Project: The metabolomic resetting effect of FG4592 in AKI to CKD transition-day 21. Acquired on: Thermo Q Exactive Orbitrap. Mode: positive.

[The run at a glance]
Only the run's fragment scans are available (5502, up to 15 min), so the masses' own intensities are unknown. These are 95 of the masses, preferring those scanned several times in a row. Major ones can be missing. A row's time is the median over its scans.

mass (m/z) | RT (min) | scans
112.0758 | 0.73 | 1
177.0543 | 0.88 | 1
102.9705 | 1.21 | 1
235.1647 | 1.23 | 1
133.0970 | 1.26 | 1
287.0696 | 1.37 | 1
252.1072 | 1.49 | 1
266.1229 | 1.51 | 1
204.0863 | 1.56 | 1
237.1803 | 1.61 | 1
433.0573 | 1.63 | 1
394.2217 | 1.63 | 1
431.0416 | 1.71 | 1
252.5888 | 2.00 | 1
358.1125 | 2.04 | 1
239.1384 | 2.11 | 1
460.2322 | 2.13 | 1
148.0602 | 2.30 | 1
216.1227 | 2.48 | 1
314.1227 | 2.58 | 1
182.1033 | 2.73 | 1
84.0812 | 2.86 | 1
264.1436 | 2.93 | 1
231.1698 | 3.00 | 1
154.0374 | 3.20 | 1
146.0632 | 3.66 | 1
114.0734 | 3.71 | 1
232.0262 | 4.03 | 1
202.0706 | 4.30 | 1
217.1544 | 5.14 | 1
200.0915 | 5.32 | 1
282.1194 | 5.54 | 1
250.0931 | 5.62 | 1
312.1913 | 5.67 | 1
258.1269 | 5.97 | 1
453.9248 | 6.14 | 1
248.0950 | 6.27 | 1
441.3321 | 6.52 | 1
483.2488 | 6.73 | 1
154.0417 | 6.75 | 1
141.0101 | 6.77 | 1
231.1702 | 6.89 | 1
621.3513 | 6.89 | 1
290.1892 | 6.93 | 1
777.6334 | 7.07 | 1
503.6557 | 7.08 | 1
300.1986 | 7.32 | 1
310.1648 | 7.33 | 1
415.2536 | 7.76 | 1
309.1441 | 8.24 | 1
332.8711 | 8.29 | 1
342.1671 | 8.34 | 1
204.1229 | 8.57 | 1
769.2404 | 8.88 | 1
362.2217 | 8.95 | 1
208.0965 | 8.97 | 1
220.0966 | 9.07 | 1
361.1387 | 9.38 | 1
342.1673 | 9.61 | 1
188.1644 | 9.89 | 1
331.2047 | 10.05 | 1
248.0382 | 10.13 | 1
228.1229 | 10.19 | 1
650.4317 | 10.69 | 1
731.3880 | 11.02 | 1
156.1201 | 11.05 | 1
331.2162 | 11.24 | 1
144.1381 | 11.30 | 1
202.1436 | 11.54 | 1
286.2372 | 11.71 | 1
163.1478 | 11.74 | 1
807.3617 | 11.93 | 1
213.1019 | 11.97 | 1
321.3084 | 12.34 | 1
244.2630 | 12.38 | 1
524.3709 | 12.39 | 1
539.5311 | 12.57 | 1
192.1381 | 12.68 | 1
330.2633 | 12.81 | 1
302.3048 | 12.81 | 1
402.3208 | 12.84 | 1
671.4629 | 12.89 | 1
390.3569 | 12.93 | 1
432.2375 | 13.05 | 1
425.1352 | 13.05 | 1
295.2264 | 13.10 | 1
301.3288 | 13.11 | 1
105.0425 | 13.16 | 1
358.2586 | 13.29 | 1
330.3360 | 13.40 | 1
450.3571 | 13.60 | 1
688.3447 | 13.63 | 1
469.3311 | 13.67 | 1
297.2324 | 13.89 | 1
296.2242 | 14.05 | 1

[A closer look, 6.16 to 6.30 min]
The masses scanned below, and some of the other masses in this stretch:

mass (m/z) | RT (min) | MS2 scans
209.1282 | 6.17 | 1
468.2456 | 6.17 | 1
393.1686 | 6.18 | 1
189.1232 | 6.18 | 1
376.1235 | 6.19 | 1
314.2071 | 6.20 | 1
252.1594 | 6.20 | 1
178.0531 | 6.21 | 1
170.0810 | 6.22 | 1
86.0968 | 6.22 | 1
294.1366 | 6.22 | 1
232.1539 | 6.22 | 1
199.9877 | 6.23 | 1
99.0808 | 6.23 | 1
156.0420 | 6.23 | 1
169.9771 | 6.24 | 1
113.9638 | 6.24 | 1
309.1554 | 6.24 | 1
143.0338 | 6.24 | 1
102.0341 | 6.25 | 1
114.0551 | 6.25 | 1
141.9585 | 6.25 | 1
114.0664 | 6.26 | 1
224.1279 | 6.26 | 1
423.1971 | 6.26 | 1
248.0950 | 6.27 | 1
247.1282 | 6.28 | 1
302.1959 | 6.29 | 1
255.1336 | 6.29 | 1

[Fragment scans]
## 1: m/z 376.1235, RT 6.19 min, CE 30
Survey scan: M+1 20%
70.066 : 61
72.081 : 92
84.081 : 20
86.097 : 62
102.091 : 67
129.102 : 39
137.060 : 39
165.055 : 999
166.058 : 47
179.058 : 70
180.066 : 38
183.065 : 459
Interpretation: Ion formula C15H22NO10+; adduct and structure open. Estimated probability 1.00. Likely class: Organooxygen compounds.
Peak formulas, by exact mass: 165.055 = C9H9O3+; 183.065 = C9H11O4+ (loss of C6H11NO6)

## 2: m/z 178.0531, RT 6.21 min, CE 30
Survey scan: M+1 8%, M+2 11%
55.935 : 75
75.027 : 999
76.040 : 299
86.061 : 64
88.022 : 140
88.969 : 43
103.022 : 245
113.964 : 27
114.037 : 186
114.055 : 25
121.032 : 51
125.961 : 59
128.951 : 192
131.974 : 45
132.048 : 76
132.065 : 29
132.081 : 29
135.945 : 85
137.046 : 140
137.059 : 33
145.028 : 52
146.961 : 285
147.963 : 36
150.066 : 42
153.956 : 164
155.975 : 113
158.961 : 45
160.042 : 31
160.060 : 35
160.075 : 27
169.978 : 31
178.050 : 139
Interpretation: Likely formula C6H11NO3S ([M+H]+, ion C6H12NO3S+). Estimated probability 0.99. Likely class: Carboxylic acids and derivatives.
Peak formulas, by exact mass: 75.027 = C3H7S+ (loss of C3H5NO3); 76.040 = C2H6NO2+ (loss of C4H6OS); 86.061 = C4H8NO+ (loss of C2H4O2S); 88.022 = C3H6NS+ (loss of C3H6O3); 88.969 = C2HO2S+ (loss of C4H11NO); 103.022 = C4H7OS+ (loss of C2H5NO2); 114.037 = C5H8NS+ (loss of CH2O2 + H2O); 121.032 = C4H9O2S+ (loss of C2H3NO); 132.048 = C5H10NOS+ (loss of CH2O2)

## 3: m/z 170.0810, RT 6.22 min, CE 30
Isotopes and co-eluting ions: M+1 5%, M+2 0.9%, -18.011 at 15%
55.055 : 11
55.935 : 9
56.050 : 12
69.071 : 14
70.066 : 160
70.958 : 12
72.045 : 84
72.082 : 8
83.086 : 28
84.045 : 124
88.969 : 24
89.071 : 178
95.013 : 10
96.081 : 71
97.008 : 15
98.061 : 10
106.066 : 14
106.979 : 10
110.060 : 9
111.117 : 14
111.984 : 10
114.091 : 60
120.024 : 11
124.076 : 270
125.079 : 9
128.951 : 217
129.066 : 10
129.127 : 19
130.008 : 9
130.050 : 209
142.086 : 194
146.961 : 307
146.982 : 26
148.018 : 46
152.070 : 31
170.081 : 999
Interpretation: Ion formula probably C8H12NO3+. Estimated probability 0.71.
Peak formulas, by exact mass: 69.071 = C5H9+ (loss of C3H3NO3); 70.066 = C4H8N+ (loss of C4H4O3); 72.045 = C3H6NO+ (loss of C5H6O2); 83.086 = C6H11+ (loss of C2HNO3); 84.045 = C4H6NO+ (loss of C4H6O2); 96.081 = C6H10N+ (loss of C2H2O3); 106.066 = C7H8N+ (loss of CH2O2 + H2O); 114.091 = C6H12NO+ (loss of C2O2); 124.076 = C7H10NO+ (loss of CH2O2); 130.050 = C5H8NO3+ (loss of C3H4); 142.086 = C7H12NO2+ (loss of CO); 152.070 = C8H10NO2+ (loss of H2O); 170.081 = C8H12NO3+ (precursor)

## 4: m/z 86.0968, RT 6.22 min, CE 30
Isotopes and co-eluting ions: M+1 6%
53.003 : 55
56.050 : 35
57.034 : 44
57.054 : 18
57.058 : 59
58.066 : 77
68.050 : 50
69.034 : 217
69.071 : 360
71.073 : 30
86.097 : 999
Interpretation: Likely formula C5H11N ([M+H]+, ion C5H12N+). Estimated probability 0.75.
Peak formulas, by exact mass: 56.050 = C3H6N+ (loss of C2H6); 58.066 = C3H8N+ (loss of C2H4); 69.071 = C5H9+ (loss of NH3); 86.097 = C5H12N+ (precursor)
Chance of each structure for C5H11N [M+H]+: 6% pentan-3-imine, CCC(=N)CC; 4% pentan-2-imine, CCCC(C)=N; 90% other

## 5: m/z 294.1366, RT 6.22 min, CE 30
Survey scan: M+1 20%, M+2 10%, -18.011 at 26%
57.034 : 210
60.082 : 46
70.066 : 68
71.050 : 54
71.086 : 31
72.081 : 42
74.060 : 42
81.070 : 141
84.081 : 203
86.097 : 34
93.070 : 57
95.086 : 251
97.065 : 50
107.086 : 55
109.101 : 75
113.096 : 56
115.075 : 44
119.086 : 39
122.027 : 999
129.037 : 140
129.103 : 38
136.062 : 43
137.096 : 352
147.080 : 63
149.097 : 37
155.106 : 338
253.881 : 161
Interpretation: Ranked ion formulas (unconfirmed): C12H24NO5S+ 0.80. If right, neutral C12H23NO5S, [M+H]+. If C12H24NO5S+: assigned product ions: 155.106 C9H15O2+, 137.096 C9H13O+, 129.037 C6H9OS+, 122.027 C3H8NO2S+, 115.075 C6H11O2+, 113.096 C7H13O+, 109.101 C8H13+, 107.086 C8H11+, 97.065 C6H9O+, 95.086 C7H11+, 93.070 C7H9+, 84.081 C5H10N+, 81.070 C6H9+, 74.060 C3H8NO+, 72.081 C4H10N+, 71.050 C4H7O+, 70.066 C4H8N+, 60.082 C3H10N+, 57.034 C3H5O+. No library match. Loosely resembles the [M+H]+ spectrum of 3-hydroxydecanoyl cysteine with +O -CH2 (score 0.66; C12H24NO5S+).

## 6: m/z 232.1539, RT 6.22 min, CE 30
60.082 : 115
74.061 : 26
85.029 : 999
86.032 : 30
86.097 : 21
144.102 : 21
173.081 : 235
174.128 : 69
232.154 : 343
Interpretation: CAR 4:0, C11H22NO4, [M]+ (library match). Branching and the place of the chain on the backbone are not determined. Compound class: acylcarnitine.
Peak formulas, by exact mass: 60.082 = C3H10N+ (loss of C8H12O4); 85.029 = C4H5O2+ (loss of C7H17NO2); 144.102 = C7H14NO2+ (loss of C4H8O2); 173.081 = C8H13O4+ (loss of C3H9N); 232.154 = C11H22NO4+ (precursor)

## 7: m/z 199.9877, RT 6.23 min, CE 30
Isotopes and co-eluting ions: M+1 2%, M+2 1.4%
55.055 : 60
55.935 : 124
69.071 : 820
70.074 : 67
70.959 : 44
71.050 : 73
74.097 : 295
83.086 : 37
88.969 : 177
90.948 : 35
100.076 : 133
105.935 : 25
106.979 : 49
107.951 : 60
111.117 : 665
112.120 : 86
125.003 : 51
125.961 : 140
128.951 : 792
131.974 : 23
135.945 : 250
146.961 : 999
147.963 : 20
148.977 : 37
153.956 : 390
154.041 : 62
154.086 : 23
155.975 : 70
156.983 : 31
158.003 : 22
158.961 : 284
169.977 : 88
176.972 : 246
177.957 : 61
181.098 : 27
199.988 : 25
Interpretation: Likely iron adduct ion: FeC5H8N2O3+. Estimated probability 0.96.

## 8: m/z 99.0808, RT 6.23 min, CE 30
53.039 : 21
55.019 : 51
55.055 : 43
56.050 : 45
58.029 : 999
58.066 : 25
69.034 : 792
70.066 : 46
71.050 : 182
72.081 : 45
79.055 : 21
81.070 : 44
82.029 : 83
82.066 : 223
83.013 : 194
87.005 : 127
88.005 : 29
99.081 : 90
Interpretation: Ion formula probably C6H11O+. The spectrum may be mixed.

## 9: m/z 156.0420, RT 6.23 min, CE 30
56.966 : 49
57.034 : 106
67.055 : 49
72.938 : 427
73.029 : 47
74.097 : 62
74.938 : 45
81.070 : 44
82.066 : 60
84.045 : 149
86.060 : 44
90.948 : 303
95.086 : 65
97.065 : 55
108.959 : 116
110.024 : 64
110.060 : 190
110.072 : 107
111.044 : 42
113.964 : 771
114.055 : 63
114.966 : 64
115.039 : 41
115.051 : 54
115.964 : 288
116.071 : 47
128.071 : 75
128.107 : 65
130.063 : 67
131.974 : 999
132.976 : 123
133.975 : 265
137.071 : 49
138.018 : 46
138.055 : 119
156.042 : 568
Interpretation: Small ions: 110.024 C5H4NO2+, 84.045 C4H6NO+. Formula: undetermined. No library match. The spectrum may be mixed.

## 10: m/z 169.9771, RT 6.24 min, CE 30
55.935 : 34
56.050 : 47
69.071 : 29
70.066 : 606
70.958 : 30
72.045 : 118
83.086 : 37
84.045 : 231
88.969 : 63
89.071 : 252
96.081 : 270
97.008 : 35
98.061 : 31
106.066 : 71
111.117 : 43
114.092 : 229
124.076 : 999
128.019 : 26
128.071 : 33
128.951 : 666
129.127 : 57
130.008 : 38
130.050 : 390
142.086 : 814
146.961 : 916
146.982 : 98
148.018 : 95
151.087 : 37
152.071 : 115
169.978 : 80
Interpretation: Likely iron adduct ion: FeC4H6N2O2+. Estimated probability 0.83. The spectrum may be mixed.

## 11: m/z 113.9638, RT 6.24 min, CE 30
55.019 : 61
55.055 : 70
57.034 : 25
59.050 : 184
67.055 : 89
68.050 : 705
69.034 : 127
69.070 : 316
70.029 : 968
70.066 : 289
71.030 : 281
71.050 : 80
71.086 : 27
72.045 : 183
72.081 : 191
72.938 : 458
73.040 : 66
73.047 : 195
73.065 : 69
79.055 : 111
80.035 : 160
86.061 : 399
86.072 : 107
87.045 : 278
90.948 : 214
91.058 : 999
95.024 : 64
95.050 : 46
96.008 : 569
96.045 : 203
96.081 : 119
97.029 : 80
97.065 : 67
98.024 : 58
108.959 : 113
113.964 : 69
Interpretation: Formula: undetermined. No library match. The spectrum may be mixed.

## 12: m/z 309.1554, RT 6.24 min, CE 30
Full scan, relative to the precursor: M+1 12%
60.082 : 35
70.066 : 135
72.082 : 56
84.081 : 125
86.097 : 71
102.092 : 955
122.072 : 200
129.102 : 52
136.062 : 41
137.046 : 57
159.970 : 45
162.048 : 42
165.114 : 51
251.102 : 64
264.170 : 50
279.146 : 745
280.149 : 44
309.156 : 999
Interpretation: Ion formula probably C14H21N4O4+. Estimated probability 0.61.
Peak formulas, by exact mass: 70.066 = C4H8N+; 72.082 = C4H10N+; 84.081 = C5H10N+; 86.097 = C5H12N+; 102.092 = C5H12NO+; 122.072 = C6H8N3+ (loss of C8H13NO4); 129.102 = C6H13N2O+ (loss of C8H8N2O3); 137.046 = C5H5N4O+ (loss of C9H16O3); 165.114 = C8H13N4+ (loss of C6H8O4); 279.146 = C13H19N4O3+ (loss of CH2O); 309.156 = C14H21N4O4+ (precursor)

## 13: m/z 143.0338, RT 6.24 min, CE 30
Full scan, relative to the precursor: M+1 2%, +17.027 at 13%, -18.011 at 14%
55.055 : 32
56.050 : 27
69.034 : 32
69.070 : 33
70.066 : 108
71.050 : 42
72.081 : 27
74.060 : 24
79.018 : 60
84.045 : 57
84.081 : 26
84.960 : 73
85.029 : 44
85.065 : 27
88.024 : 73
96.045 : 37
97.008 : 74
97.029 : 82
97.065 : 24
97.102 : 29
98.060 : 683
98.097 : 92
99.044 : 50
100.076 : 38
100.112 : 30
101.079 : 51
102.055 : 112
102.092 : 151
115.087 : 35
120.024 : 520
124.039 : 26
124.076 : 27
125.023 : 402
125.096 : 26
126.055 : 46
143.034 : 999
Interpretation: Losses from the precursor: H2O to 125.023, CH2O2 to 97.029. Small ions: 125.023 C6H5O3+, 99.044 C5H7O2+, 97.029 C5H5O2+, 85.029 C4H5O2+, 79.018 C5H3O+, 71.050 C4H7O+. Formula: undetermined. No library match.

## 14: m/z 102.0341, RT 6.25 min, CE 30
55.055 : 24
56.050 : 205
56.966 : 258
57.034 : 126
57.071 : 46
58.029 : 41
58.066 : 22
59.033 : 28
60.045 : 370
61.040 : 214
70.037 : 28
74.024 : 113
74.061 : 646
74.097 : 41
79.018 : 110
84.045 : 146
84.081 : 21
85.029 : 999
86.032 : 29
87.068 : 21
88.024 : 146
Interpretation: Formula: undetermined. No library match. The spectrum may be mixed.

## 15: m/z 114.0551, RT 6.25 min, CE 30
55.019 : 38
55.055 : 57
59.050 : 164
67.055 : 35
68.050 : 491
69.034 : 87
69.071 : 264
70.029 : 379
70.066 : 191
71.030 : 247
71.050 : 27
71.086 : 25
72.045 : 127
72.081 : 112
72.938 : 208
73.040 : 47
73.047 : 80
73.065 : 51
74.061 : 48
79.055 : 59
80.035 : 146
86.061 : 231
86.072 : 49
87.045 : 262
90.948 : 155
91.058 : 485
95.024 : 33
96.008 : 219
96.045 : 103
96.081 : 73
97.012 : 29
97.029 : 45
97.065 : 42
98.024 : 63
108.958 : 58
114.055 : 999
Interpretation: Likely formula C5H7NO2 ([M+H]+, ion C5H8NO2+). The spectrum may be mixed.

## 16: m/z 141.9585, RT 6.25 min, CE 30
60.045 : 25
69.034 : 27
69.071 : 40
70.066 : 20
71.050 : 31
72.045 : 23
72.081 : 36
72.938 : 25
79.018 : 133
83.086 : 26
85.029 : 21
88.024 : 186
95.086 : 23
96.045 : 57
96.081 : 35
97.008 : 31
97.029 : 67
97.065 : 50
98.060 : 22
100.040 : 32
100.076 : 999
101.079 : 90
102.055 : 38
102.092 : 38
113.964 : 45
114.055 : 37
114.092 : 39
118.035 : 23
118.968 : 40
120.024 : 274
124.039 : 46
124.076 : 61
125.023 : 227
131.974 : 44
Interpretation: Formula: undetermined. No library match. The spectrum may be mixed.

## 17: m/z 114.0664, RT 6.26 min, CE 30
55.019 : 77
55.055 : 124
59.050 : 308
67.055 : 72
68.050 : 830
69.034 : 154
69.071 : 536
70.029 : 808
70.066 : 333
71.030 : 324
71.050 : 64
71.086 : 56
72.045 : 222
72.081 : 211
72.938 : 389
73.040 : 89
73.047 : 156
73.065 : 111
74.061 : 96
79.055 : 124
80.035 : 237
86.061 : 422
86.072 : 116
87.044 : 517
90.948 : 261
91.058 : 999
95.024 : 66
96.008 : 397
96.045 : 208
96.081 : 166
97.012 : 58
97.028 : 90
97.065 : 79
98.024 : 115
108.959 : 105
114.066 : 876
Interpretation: Ion formula probably C4H8N3O+. This spectrum alone may not be enough to confirm it. The spectrum may be mixed.

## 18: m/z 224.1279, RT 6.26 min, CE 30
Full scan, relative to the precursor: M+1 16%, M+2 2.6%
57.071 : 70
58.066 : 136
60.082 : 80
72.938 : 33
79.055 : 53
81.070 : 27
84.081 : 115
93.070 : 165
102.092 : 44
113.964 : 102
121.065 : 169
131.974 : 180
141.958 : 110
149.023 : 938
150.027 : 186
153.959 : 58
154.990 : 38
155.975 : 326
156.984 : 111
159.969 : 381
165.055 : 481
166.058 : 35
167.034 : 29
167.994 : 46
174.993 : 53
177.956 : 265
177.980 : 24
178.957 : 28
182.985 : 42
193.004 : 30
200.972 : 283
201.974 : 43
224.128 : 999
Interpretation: Ion formula probably C12H18NO3+. Much of the strong signal is not assigned to this ion.

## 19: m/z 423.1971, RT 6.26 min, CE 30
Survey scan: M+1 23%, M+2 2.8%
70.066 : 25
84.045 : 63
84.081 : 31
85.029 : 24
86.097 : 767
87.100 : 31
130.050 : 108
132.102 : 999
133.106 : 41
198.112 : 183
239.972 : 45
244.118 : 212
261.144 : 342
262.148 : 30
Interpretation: Likely formula C17H30N2O10 ([M+H]+, ion C17H31N2O10+). Estimated probability 0.96. Likely class: Carboxylic acids and derivatives.
Peak formulas, by exact mass: 84.045 = C4H6NO+; 86.097 = C5H12N+; 130.050 = C5H8NO3+; 132.102 = C6H14NO2+; 198.112 = C10H16NO3+; 244.118 = C11H18NO5+ (loss of C6H13NO5); 261.144 = C11H21N2O5+ (loss of C6H10O5)

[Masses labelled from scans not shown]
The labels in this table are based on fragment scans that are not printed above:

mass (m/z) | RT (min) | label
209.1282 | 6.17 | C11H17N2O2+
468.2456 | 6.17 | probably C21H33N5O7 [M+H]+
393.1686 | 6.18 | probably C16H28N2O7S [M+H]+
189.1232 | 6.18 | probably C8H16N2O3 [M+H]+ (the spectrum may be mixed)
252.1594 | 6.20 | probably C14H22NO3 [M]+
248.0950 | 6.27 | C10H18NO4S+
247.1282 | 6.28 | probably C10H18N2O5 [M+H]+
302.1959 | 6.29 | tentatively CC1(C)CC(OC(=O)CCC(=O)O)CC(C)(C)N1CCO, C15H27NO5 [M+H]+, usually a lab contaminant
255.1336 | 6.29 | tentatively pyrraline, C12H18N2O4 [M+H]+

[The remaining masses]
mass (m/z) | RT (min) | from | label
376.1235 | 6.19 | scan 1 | C15H22NO10+
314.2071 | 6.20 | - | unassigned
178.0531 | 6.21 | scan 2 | probably C6H11NO3S [M+H]+
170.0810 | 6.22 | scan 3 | tentatively C8H12NO3+
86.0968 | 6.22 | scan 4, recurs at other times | probably C5H11N [M+H]+ (perhaps background, or a peak's tail)
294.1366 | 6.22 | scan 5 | unassigned
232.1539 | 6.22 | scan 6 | putatively CAR 4:0, C11H22NO4 [M]+
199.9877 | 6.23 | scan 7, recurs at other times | probably an iron adduct ion (perhaps background, or a peak's tail)
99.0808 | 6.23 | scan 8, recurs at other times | tentatively C6H11O+ (the spectrum may be mixed) (perhaps background, or a peak's tail)
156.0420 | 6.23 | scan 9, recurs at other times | unassigned (perhaps background, or a peak's tail)
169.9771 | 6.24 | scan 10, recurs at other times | probably an iron adduct ion (perhaps background, or a peak's tail)
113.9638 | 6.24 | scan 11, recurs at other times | unassigned (perhaps background, or a peak's tail)
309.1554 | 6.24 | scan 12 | tentatively C14H21N4O4+
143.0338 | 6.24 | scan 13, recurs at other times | unassigned (perhaps background, or a peak's tail)
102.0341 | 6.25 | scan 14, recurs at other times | unassigned (perhaps background, or a peak's tail)
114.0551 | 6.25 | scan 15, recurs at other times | probably C5H7NO2 [M+H]+ (the spectrum may be mixed) (perhaps background, or a peak's tail)
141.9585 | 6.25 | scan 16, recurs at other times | unassigned (perhaps background, or a peak's tail)
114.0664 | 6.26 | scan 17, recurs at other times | tentatively C4H8N3O+ (the spectrum may be mixed) (perhaps background, or a peak's tail)
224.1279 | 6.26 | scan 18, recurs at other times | tentatively C12H18NO3+ (the spectrum may be mixed) (perhaps background, or a peak's tail)
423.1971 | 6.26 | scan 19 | probably C17H30N2O10 [M+H]+